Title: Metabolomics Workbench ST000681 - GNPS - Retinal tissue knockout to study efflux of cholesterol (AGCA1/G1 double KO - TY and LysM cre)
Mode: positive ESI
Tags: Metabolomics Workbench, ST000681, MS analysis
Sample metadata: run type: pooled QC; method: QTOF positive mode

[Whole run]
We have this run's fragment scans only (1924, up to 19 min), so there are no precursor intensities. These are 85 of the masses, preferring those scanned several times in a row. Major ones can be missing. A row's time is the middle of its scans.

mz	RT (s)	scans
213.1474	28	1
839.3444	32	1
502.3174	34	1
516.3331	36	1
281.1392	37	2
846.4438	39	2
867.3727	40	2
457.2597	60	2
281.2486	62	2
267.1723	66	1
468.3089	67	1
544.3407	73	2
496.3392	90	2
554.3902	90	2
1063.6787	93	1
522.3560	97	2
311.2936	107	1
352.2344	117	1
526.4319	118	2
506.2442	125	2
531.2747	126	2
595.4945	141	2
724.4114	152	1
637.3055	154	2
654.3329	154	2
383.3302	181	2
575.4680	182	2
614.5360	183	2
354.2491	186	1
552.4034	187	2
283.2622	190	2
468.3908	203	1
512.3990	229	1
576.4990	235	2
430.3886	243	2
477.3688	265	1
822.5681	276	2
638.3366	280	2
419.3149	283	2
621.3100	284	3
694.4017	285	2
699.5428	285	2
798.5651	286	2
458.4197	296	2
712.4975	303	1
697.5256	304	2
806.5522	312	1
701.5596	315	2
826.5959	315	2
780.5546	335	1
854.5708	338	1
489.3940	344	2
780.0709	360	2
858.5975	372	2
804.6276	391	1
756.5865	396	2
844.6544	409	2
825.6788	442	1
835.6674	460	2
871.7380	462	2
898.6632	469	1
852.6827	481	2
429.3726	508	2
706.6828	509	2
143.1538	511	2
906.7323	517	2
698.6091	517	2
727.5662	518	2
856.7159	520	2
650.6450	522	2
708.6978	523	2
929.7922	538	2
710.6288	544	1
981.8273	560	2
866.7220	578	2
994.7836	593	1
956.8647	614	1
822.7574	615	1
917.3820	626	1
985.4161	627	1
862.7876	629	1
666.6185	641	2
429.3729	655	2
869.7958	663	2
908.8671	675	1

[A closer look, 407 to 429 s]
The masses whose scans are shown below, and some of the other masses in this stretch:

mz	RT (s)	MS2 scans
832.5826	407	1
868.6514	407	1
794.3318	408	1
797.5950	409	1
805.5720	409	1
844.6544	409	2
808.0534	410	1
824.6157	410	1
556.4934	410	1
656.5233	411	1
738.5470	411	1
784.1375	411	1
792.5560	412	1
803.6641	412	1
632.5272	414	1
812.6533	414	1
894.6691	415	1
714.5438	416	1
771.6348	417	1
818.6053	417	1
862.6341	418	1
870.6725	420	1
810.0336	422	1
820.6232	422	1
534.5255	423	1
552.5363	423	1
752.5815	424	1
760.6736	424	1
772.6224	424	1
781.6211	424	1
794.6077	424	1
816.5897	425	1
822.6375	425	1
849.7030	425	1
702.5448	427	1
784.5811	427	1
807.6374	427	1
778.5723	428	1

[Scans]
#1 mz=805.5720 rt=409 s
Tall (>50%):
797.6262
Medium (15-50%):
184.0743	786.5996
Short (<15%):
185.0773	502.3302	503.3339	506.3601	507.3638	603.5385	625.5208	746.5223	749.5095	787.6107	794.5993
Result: Best ion formula, uncertain: C42H82N2O10P+. Some main peaks are unassigned, so the spectrum may be mixed.

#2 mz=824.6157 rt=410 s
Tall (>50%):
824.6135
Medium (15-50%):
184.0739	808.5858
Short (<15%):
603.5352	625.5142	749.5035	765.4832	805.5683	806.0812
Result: Best ion formula, uncertain: C47H87NO8P+.
Fragment ions:
824.6135 = C47H87NO8P+ precursor
808.5858 = C46H83NO8P+ (CH4 lost)
603.5352 = C39H71O4+
184.0739 = C5H15NO4P+

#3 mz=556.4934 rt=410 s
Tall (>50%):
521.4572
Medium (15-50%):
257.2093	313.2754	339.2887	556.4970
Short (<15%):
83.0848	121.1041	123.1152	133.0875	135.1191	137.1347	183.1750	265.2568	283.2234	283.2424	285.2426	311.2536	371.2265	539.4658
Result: [M+NH4]+ of DG 30:1, C33H62O5 (rule-based lipid annotation).
Fragment ions:
556.4970 = C33H66NO5+ precursor
539.4658 = C33H63O5+ (NH3 lost)
521.4572 = C33H61O4+ (H2O + NH3 lost)
339.2887 = C21H39O3+
313.2754 = C19H37O3+
285.2426 = C17H33O3+
257.2093 = C15H29O3+

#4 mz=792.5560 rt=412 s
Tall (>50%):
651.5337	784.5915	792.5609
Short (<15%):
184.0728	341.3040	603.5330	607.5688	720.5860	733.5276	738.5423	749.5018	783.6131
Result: Level 4: C45H79NO8P+.
Fragment ions:
792.5609 = C45H79NO8P+ precursor
738.5423 = C42H77NO7P+ (C3H2O lost)
651.5337 = C43H71O4+
184.0728 = C5H15NO4P+

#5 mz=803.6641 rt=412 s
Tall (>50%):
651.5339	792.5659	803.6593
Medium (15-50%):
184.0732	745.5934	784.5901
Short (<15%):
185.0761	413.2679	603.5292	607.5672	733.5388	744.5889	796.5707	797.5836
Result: Best ion formula, uncertain: C45H92N2O7P+. (p = 0.65).
Fragment ions:
803.6593 = C45H92N2O7P+ precursor
651.5339 = C36H76O7P+
184.0732 = C5H15NO4P+

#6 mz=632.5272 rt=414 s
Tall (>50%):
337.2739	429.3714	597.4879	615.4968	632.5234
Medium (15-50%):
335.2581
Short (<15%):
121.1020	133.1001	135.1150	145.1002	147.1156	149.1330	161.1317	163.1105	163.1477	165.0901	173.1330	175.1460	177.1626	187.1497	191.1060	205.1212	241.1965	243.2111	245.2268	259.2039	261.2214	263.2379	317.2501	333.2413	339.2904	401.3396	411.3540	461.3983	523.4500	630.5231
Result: Fragments are those of a diacylglycerol. Mass fits DG 18:2_18:3, C39H66O5, as [M+NH4]+.
Fragment ions:
632.5234 = C39H70NO5+ precursor
615.4968 = C39H67O5+ (NH3 lost)
597.4879 = C39H65O4+ (H2O + NH3 lost)
461.3983 = C30H53O3+
429.3714 = C29H49O2+
337.2739 = C21H37O3+
335.2581 = C21H35O3+
261.2214 = C18H29O+
243.2111 = C18H27+

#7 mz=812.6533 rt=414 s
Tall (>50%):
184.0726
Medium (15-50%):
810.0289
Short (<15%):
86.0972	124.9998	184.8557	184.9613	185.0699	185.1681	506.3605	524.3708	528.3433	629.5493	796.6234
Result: Best ion formula, uncertain: C47H91NO7P+. (p = 0.83).
Fragment ions:
796.6234 = C46H87NO7P+ (CH4 lost)
524.3708 = C26H55NO7P+
184.0726 = C5H15NO4P+
124.9998 = C2H6O4P+

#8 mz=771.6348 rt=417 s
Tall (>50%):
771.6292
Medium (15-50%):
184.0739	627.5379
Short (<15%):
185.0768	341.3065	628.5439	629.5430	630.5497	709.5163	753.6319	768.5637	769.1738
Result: Fragments are those of a sphingomyelin. Mass fits SM 39:2;O2, C44H87N2O6P, as [M+H]+. Sum composition; the individual chains are not resolved.
Fragment ions:
771.6292 = C44H88N2O6P+ precursor
184.0739 = C5H15NO4P+

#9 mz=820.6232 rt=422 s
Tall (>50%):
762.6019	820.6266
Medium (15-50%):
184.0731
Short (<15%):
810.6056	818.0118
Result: Composition C48H87NO7P+; not identified further. A better scan would help confirm this.

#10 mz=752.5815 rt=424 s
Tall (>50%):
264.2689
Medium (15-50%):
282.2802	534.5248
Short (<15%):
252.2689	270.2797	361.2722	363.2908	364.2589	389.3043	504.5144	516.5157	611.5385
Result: Tentative formulas, best first: C47H78NO6+, score 0.28.

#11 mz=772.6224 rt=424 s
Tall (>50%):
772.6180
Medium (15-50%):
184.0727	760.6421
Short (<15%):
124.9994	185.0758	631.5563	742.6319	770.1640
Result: [M+H]+ of PC O-36:2, C44H86NO7P (rule-based lipid annotation).
Fragment ions:
772.6180 = C44H87NO7P+ precursor
184.0727 = C5H15NO4P+

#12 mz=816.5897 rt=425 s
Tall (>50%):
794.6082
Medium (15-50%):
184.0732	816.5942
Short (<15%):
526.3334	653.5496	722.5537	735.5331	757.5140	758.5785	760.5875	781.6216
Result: Comes out with scan 11, and the two masses fit one molecule, C44H86NO7P, as [M+H]+ there and [M+2Na-H]+ here. Without that clue: Composition C46H84NNaO7P+; not identified further. Another ion of the same compound would help confirm this. Some main peaks are unassigned, so the spectrum may be mixed.

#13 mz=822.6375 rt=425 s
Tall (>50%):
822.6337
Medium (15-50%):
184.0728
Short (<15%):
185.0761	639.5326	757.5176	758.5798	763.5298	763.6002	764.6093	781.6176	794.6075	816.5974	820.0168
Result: ether phosphatidylcholine; PC O-40:5; C48H88NO7P; [M+H]+.
Fragment ions:
822.6337 = C48H89NO7P+ precursor
794.6075 = C46H85NO7P+ (C2H4 lost)
764.6093 = C46H85O6P+•
763.6002 = C46H84O6P+ (C2H5NO lost)
758.5798 = C46H81NO5P+
184.0728 = C5H15NO4P+

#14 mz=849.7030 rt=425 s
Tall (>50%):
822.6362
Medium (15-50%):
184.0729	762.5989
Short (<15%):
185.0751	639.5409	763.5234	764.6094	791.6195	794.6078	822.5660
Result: Best ion formula, uncertain: C47H98N2O8P+. Some main peaks are unassigned, so the spectrum may be mixed.

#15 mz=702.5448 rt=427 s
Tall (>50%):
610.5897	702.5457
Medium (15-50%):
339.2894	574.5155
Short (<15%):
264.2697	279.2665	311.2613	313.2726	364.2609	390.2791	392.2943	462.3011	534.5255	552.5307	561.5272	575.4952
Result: Composition C39H77NO7P+; not identified further.

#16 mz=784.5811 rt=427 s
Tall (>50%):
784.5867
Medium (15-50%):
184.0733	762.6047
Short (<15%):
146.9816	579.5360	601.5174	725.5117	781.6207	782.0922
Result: Composition C42H84NNaO8P+; not identified further.

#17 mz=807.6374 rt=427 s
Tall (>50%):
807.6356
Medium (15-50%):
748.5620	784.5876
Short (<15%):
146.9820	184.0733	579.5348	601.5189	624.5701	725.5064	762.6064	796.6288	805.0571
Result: Best ion formula, uncertain: C45H89N2NaO6P+.

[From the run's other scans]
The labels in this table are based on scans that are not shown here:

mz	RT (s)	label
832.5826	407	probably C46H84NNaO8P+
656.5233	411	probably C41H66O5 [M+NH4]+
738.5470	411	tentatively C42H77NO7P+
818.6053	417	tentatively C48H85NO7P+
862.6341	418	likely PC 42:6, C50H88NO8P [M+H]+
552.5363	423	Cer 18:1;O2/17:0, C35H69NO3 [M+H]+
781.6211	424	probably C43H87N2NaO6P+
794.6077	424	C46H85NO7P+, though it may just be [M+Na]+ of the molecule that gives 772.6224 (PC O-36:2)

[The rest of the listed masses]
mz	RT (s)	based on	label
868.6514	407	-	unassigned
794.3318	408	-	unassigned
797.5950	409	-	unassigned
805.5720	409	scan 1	tentatively C42H82N2O10P+ (the spectrum may be mixed)
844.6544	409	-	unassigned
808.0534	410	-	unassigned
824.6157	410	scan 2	tentatively C47H87NO8P+
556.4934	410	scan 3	DG 30:1, C33H62O5 [M+NH4]+
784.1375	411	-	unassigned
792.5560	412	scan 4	C45H79NO8P+
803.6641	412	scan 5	tentatively C45H92N2O7P+
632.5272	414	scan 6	DG 18:2_18:3, C39H66O5 [M+NH4]+
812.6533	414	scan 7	tentatively C47H91NO7P+
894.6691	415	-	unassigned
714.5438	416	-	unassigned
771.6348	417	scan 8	SM 39:2;O2, C44H87N2O6P [M+H]+
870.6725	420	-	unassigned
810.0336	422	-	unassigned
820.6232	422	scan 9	probably C48H87NO7P+
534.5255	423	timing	probably [M+H-H2O]+ of the molecule that gives 552.5363 (Cer 18:1;O2/17:0)
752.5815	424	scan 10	unassigned
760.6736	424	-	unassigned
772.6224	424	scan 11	PC O-36:2, C44H86NO7P [M+H]+
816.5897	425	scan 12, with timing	probably C46H84NNaO7P+ (the spectrum may be mixed), though it may just be [M+2Na-H]+ of the molecule that gives 772.6224 (PC O-36:2)
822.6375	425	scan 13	PC O-40:5, C48H88NO7P [M+H]+
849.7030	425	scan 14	tentatively C47H98N2O8P+ (the spectrum may be mixed)
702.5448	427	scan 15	probably C39H77NO7P+
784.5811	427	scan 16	probably C42H84NNaO8P+
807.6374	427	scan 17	tentatively C45H89N2NaO6P+
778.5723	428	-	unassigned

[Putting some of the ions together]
- At 423 s, 2 masses probably come from one molecule, Cer 18:1;O2/17:0 (C35H69NO3): 552.5363 [M+H]+ and 534.5255 [M+H-H2O]+.